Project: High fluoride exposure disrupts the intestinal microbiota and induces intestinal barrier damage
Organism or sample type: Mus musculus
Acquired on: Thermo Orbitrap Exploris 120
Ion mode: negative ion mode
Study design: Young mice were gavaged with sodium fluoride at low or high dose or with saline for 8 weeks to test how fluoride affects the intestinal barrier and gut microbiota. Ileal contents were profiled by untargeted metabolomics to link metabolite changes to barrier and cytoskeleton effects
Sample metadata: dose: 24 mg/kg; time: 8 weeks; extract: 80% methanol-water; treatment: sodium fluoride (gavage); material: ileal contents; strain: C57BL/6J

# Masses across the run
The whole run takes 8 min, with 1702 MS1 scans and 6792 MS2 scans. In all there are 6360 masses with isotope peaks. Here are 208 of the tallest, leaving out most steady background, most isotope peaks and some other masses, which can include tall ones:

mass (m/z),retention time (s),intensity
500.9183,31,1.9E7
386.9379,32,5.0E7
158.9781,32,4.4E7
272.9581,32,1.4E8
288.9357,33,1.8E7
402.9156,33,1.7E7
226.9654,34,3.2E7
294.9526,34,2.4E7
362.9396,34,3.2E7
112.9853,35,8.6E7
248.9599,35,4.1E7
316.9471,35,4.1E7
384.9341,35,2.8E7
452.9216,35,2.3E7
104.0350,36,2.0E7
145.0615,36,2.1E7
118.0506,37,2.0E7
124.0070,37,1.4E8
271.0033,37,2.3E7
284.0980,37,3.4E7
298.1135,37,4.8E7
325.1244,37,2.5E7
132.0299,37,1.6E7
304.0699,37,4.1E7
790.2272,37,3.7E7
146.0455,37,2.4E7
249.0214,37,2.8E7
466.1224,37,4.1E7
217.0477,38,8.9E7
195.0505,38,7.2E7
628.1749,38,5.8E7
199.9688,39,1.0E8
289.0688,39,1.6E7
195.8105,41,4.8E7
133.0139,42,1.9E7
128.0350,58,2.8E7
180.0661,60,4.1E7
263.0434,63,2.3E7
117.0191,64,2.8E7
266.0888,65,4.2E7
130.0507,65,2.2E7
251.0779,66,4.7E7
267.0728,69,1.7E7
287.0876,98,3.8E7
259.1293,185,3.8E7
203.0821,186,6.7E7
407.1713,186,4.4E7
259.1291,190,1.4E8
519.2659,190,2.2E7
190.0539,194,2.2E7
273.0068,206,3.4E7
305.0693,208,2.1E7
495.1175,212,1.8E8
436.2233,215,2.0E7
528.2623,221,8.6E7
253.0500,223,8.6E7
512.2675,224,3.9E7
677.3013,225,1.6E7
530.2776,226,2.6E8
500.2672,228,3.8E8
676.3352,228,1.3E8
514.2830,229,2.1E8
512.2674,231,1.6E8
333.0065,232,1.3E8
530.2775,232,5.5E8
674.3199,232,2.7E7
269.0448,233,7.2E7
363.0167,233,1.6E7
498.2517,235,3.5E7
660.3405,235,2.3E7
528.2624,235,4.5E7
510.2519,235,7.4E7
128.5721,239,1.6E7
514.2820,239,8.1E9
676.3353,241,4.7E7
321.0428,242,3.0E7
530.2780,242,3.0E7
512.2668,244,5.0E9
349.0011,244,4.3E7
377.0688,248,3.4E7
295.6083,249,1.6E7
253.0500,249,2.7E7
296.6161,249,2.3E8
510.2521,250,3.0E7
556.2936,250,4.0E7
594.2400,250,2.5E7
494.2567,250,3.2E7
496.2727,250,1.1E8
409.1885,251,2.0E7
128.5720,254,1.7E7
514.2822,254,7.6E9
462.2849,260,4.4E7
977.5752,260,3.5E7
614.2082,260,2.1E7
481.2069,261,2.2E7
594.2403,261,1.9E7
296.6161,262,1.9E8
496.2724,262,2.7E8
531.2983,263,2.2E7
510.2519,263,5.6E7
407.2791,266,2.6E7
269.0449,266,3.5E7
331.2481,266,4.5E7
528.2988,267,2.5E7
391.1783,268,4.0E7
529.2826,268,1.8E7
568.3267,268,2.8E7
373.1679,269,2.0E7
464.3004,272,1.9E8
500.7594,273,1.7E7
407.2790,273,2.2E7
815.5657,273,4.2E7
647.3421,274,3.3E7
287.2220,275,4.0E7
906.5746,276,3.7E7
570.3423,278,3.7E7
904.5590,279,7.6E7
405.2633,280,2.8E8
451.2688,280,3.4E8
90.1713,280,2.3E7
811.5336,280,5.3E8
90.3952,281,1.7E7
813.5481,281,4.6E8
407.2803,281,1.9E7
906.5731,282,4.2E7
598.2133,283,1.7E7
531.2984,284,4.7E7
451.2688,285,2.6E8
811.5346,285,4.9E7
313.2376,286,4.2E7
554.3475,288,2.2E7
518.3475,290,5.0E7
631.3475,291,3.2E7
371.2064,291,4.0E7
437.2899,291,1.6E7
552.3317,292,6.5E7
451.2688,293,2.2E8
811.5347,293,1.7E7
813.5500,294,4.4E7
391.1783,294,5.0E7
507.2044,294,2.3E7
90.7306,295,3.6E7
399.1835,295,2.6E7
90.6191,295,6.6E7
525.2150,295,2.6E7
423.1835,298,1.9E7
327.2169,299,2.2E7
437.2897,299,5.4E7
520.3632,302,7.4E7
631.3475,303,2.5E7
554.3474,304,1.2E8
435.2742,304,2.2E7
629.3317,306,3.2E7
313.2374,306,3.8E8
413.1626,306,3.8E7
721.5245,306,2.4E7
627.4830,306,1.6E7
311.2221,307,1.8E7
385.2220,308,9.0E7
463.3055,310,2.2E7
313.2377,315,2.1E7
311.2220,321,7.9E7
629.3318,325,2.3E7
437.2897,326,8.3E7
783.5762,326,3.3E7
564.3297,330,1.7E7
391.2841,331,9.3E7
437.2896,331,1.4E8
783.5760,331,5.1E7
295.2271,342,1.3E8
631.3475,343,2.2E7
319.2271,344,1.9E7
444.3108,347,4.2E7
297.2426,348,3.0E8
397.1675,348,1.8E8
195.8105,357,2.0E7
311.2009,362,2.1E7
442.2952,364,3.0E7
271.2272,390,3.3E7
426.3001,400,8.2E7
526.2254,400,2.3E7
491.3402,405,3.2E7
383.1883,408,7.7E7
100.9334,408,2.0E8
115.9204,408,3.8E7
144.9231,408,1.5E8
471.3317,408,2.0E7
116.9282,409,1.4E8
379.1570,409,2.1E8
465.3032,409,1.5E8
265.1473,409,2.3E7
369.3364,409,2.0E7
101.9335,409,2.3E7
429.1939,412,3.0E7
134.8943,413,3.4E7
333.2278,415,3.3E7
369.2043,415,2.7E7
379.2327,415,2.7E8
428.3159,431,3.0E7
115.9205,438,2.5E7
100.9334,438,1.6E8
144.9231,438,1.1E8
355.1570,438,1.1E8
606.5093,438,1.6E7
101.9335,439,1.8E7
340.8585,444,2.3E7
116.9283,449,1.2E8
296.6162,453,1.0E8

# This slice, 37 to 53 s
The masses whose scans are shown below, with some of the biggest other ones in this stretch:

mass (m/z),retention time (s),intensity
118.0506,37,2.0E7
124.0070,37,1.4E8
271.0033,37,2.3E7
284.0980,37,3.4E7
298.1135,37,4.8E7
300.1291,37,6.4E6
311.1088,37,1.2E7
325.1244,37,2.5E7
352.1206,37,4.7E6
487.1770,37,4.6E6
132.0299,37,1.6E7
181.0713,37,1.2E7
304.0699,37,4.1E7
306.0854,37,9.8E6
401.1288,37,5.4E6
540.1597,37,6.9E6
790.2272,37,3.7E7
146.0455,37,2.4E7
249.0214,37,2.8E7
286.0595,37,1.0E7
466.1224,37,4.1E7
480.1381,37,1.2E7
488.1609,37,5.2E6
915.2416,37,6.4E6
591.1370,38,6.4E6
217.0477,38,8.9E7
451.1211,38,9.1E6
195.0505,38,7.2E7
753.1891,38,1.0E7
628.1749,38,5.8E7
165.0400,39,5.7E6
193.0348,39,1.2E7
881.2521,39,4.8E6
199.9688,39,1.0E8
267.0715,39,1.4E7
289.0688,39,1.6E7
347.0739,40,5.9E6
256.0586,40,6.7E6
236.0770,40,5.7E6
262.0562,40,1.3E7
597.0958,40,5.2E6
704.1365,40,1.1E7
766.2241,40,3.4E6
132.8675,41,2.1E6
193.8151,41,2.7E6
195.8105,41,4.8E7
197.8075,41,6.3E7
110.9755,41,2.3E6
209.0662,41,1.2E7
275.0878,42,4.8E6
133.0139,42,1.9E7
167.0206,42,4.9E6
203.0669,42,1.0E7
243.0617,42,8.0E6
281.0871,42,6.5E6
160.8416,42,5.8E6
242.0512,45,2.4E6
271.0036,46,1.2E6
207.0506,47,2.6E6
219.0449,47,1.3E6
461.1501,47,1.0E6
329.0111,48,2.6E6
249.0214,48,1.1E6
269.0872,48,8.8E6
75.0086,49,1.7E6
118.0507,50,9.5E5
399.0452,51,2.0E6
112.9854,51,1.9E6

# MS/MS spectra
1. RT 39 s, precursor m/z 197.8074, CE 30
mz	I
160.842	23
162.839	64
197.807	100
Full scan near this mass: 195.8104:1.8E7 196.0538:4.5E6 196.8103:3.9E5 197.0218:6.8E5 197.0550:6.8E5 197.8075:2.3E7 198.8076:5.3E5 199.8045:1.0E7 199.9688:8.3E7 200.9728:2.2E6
Likely inorganic or metal-containing ion.

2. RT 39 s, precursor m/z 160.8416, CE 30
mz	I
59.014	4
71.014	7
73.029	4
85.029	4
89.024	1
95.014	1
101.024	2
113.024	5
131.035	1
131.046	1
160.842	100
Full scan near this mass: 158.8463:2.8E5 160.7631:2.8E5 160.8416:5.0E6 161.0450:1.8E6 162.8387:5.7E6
No annotation.

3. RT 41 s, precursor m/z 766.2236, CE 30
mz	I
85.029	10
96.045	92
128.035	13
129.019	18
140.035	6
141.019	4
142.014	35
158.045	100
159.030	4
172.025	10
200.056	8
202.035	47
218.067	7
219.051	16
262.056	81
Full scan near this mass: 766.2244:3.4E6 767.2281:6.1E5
Fragments with one fitting formula: 172.025 C6H6NO5-, 158.045 C6H8NO4-, 142.014 C5H4NO4-, 140.035 C6H6NO3-, 129.019 C5H5O4-, 128.035 C5H6NO3-, 96.045 C5H6NO-, 85.029 C4H5O2-.

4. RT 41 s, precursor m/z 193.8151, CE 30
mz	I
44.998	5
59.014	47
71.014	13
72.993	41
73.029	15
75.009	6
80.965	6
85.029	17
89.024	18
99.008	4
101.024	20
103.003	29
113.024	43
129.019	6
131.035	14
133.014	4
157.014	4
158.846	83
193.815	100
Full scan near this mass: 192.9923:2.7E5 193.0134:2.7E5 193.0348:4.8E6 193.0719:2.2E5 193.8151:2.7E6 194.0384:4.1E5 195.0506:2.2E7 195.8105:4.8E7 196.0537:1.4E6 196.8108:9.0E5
No annotation. The spectrum may be mixed.

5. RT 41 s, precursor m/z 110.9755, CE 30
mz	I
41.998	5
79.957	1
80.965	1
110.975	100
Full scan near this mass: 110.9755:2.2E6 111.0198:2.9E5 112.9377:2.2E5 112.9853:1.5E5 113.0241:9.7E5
Composition CH3O4S-; not identified further.

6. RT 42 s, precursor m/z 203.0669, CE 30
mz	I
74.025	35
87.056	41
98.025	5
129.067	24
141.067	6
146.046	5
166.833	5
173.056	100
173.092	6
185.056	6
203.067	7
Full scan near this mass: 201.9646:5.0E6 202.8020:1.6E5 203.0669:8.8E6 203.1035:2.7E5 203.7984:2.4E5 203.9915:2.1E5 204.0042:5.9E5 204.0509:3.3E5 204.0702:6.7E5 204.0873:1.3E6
Tentatively 2-[[(2S)-2-acetamido-3-hydroxypropanoyl]amino]acetic acid, CC(=O)NC(CO)C(=O)NCC(=O)O or a related isomer (C7H12N2O5, [M-H]-). Likely class: Carboxylic acids and derivatives.
Peak formulas, by exact mass: 74.025: C2H4NO2-; 87.056: C3H7N2O-; 98.025: C4H4NO2-; 129.067: C5H9N2O2- (C2H2O3 lost); 141.067: C6H9N2O2- (CH2O3 lost); 146.046: C5H8NO4- (C2H3NO lost); 173.056: C6H9N2O4- (CH2O lost); 185.056: C7H9N2O4- (H2O lost); 203.067: C7H11N2O5- precursor

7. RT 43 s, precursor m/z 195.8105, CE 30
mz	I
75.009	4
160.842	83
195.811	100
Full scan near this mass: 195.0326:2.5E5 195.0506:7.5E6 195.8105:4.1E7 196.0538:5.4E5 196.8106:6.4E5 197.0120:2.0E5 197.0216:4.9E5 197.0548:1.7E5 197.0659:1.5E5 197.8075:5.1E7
Likely inorganic or metal-containing ion.

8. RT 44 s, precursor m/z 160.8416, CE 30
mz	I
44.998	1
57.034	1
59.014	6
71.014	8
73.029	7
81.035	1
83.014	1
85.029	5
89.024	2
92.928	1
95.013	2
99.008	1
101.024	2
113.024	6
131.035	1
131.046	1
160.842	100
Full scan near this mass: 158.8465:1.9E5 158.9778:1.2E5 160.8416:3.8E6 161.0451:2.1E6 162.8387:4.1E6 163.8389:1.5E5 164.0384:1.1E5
Unknown.

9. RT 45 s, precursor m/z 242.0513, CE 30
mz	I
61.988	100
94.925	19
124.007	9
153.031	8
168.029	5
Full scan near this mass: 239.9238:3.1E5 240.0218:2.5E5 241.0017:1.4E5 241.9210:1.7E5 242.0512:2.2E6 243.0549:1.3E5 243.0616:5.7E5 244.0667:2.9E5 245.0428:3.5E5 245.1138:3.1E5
Ranked ion formulas (unconfirmed): C6H12NO9-, score 0.44. Precursor loses C6H12O6 to 61.988.

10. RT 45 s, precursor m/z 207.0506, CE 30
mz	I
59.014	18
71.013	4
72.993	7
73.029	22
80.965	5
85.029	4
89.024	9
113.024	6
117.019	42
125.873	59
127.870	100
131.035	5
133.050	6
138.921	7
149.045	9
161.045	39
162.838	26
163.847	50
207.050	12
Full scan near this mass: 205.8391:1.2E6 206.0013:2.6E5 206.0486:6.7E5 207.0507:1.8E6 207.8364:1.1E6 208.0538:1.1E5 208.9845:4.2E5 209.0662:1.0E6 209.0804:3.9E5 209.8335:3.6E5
Composition C7H11O7-; not identified further. Some main peaks are unassigned, so the spectrum may be mixed.

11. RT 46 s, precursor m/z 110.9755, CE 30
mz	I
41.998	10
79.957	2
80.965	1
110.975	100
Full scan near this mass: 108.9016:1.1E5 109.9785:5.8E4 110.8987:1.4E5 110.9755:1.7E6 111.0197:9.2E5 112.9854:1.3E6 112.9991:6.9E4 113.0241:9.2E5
Composition CH3O4S-; not identified further.

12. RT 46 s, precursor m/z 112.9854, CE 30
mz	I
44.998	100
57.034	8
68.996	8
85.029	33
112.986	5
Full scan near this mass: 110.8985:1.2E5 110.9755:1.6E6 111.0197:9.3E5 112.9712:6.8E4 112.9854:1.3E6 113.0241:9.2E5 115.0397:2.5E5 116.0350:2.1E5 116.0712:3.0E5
Ion C2F3O2-, likely [M-H]- of C2HF3O2; structure open. Some main peaks are unassigned, so the spectrum may be mixed.

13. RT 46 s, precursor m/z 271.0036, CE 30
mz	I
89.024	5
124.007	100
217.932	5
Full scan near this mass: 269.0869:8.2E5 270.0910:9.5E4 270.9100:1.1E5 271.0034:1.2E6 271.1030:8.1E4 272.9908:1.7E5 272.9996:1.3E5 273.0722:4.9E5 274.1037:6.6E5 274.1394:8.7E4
Tentative composition C4H12N2NaO6S2-. This ion alone may not settle the call.
Peak formulas, by exact mass: 89.024: C3H5O3-; 124.007: C2H6NO3S-

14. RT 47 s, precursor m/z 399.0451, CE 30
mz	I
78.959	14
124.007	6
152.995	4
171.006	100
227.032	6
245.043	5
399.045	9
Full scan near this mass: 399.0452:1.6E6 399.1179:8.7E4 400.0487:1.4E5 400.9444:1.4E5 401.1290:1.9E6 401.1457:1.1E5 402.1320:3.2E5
[M-H]- of C9H22O13P2; best candidate, uncertain: bis(glycerophospho)glycerol, O=P(O)(OCC(O)CO)OCC(O)COP(=O)(O)OCC(O)CO.
Peak formulas, by exact mass: 78.959: O3P-; 152.995: C3H6O5P-; 171.006: C3H8O6P-; 227.032: C6H12O7P-; 245.043: C6H14O8P-; 399.045: C9H21O13P2- precursor
Possible structures for C9H22O13P2 [M-H]- (probability): bis(glycerophospho)glycerol, O=P(O)(OCC(O)CO)OCC(O)COP(=O)(O)OCC(O)CO: 0.64; O=P(O)(OCC(O)CO)OP(=O)(OCC(O)CO)OCC(O)CO: 0.03; something else: 0.33

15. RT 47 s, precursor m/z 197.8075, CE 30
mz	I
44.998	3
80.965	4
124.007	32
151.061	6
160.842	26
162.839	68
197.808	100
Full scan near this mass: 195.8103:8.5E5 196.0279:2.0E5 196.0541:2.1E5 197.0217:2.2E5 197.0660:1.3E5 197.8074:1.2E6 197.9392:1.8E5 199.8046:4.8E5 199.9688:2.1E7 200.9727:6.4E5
Likely inorganic or metal-containing ion.

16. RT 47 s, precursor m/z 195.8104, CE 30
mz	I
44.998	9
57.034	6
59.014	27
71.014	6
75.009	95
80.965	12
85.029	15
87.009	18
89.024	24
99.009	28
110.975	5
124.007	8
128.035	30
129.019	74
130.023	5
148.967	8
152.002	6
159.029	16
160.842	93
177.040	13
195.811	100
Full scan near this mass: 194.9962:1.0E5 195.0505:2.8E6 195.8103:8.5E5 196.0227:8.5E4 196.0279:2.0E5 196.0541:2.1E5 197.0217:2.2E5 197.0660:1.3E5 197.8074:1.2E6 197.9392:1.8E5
Likely inorganic or metal-containing ion. A better scan would help confirm this. The spectrum may be mixed.

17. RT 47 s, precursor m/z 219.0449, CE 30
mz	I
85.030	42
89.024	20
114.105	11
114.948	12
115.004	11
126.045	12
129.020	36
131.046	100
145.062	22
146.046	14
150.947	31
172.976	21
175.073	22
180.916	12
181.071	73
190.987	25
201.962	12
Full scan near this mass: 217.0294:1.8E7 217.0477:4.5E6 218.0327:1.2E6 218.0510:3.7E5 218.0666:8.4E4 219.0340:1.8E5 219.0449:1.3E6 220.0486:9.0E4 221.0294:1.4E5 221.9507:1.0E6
Fragments with one fitting formula: 145.062 C5H9N2O3-, 115.004 C4H3O4-, 89.024 C3H5O3-, 85.030 C4H5O2-.

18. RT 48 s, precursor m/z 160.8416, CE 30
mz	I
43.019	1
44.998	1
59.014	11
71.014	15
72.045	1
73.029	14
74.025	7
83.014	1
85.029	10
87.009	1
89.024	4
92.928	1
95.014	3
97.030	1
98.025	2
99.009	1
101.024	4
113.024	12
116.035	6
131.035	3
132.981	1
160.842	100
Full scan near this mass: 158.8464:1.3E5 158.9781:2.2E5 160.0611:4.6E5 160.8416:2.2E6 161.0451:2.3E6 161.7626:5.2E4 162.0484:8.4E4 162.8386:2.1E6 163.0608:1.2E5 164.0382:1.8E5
Unknown. The spectrum may be mixed.

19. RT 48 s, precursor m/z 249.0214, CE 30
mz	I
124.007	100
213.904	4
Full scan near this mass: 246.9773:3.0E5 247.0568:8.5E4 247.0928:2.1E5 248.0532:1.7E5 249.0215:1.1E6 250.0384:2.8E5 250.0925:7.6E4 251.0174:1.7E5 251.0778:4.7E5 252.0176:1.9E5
Tentative composition C4H13N2O6S2-.
Peak formulas, by exact mass: 124.007: C2H6NO3S-

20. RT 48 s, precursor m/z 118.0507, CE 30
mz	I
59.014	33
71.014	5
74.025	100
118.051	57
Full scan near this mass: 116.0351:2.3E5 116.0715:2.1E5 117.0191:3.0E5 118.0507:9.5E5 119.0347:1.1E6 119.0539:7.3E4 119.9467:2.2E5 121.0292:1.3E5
[M-H]- of C4H9NO3; best candidate, uncertain: threonine, CC(O)C(N)C(=O)O. Likely class: Carboxylic acids and derivatives.
Peak formulas, by exact mass: 59.014: C2H3O2- (C2H5NO lost); 71.014: C3H3O2- (CH5NO lost); 74.025: C2H4NO2- (C2H4O lost); 118.051: C4H8NO3- precursor
Possible structures for C4H9NO3 [M-H]- (probability): threonine, CC(O)C(N)C(=O)O: 0.70; something else: 0.30

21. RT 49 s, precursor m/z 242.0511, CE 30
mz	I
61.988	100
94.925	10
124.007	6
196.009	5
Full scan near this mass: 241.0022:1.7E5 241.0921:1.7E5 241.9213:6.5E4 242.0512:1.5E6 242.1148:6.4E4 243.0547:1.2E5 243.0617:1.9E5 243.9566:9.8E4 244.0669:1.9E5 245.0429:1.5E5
Ranked ion formulas (unconfirmed): C6H12NO9-, score 0.86. Precursor loses C6H12O6 to 61.988.

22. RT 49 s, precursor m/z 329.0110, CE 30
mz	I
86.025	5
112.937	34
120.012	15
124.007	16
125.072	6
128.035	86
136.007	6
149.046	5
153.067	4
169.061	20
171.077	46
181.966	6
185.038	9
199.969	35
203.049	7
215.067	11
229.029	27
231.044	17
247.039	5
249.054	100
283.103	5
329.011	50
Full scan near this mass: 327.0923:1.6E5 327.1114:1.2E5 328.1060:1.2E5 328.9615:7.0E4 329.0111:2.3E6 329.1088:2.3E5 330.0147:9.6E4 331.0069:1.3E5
Ion C8H13N2O8S2-, likely [M-H]- of C8H14N2O8S2; structure open. Likely class: Carboxylic acids and derivatives.
Peak formulas, by exact mass: 86.025: C3H4NO2-; 112.937: HO3S2-; 120.012: C3H6NO2S-; 124.007: C2H6NO3S-; 125.072: C6H9N2O-; 128.035: C5H6NO3-; 136.007: C3H6NO3S-; 153.067: C7H9N2O2-; 169.061: C7H9N2O3-; 171.077: C7H11N2O3-; 185.038: C7H9N2O2S-; 199.969: C3H6NO5S2-; 203.049: C7H11N2O3S-; 215.067: C8H11N2O5-; 229.029: C8H9N2O4S-; 231.044: C8H11N2O4S- (H2O4S lost); 247.039: C8H11N2O5S- (H2O3S lost); 249.054: C8H13N2O5S- (SO3 lost); 329.011: C8H13N2O8S2- precursor
Possible structures for C8H14N2O8S2 [M-H]- (probability): NC(CCC(=O)NC(CSS(=O)(=O)O)C(=O)O)C(=O)O (in silico): 0.22; NC(CSS(=O)(=O)O)C(=O)NC(CCC(=O)O)C(=O)O: 0.03; something else: 0.75

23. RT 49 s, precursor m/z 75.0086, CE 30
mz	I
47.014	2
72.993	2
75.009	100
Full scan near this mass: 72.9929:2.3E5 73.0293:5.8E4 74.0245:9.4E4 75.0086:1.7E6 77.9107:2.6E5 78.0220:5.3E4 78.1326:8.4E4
Tentative composition C2H3O3-. Possibly formed in the source.

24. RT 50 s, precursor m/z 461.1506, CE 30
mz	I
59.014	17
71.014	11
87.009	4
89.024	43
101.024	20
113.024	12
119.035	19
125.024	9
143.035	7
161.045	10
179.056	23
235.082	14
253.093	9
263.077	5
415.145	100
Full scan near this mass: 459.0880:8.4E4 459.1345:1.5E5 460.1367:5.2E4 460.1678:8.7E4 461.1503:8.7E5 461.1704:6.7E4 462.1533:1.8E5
Composition C16H29O15-; not identified further.
Peak formulas, by exact mass: 59.014: C2H3O2-; 71.014: C3H3O2-; 87.009: C3H3O3-; 89.024: C3H5O3-; 101.024: C4H5O3-; 113.024: C5H5O3-; 119.035: C4H7O4-; 125.024: C6H5O3-; 143.035: C6H7O4-; 161.045: C6H9O5-; 179.056: C6H11O6-; 235.082: C9H15O7-; 253.093: C9H17O8-; 263.077: C10H15O8-; 415.145: C15H27O13- (CH2O2 lost)

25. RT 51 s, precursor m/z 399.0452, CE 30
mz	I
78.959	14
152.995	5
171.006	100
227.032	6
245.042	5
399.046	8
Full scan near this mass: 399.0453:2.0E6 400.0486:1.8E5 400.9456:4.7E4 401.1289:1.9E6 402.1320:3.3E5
[M-H]- of C9H22O13P2; best candidate, uncertain: bis(glycerophospho)glycerol, O=P(O)(OCC(O)CO)OCC(O)COP(=O)(O)OCC(O)CO.
Peak formulas, by exact mass: 78.959: O3P-; 152.995: C3H6O5P-; 171.006: C3H8O6P-; 227.032: C6H12O7P-; 245.042: C6H14O8P-; 399.046: C9H21O13P2- precursor
Possible structures for C9H22O13P2 [M-H]- (probability): bis(glycerophospho)glycerol, O=P(O)(OCC(O)CO)OCC(O)COP(=O)(O)OCC(O)CO: 0.64; O=P(O)(OCC(O)CO)OP(=O)(OCC(O)CO)OCC(O)CO: 0.03; something else: 0.33

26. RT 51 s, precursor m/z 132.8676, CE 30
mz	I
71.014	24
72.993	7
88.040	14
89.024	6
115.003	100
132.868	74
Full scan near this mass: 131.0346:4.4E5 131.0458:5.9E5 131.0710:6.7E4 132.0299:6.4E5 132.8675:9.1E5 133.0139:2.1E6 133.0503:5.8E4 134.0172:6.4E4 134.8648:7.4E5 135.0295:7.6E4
Unknown. The spectrum may be mixed.

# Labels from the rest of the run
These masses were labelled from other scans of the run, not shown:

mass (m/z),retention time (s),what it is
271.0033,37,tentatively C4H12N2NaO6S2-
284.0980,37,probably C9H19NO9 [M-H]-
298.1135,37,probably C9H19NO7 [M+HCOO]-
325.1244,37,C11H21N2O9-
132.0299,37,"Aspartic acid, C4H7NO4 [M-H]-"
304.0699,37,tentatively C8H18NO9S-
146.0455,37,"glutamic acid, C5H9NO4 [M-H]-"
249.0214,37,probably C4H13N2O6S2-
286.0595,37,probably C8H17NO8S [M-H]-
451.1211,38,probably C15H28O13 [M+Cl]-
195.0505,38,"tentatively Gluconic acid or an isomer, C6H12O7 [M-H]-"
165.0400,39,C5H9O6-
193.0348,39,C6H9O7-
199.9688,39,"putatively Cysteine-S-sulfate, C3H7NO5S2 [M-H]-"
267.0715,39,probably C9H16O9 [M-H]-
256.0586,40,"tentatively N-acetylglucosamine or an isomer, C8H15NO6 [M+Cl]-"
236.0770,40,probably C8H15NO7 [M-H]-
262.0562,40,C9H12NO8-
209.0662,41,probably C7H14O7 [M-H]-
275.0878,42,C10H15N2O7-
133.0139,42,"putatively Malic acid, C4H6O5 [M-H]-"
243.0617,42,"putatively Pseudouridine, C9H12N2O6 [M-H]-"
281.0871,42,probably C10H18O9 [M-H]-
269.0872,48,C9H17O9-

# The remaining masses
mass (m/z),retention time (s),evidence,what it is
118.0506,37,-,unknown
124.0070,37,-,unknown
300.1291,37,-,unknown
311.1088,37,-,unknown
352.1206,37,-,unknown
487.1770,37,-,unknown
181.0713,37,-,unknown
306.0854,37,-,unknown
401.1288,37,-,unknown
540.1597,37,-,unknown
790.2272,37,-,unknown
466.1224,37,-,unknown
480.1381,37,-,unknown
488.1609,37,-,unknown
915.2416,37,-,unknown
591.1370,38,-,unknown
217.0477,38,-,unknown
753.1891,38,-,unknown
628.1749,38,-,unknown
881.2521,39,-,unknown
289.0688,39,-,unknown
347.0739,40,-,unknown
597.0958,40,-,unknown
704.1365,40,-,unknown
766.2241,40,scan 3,unknown
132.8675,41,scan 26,unknown
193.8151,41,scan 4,unknown
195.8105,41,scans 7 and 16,probably an inorganic or metal-containing ion
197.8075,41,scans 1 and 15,probably an inorganic or metal-containing ion
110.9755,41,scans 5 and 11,probably CH3O4S-
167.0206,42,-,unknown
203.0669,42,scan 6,"tentatively 2-[[(2S)-2-acetamido-3-hydroxypropanoyl]amino]acetic acid or an isomer, C7H12N2O5 [M-H]-"
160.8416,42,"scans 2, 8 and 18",unknown
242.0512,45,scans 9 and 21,unknown
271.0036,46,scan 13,tentatively C4H12N2NaO6S2-
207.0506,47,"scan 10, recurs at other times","probably C7H11O7- (the spectrum may be mixed) (perhaps background, or a peak's tail)"
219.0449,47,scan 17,unknown
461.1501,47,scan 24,C16H29O15-
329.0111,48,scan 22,probably C8H14N2O8S2 [M-H]-
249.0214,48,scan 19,tentatively C4H13N2O6S2-
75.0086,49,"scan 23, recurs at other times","tentatively C2H3O3- (perhaps background, or a peak's tail)"
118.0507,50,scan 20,"tentatively threonine, C4H9NO3 [M-H]-"
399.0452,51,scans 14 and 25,"tentatively bis(glycerophospho)glycerol, C9H22O13P2 [M-H]-"
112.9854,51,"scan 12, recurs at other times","probably C2HF3O2 [M-H]- (the spectrum may be mixed) (perhaps background, or a peak's tail)"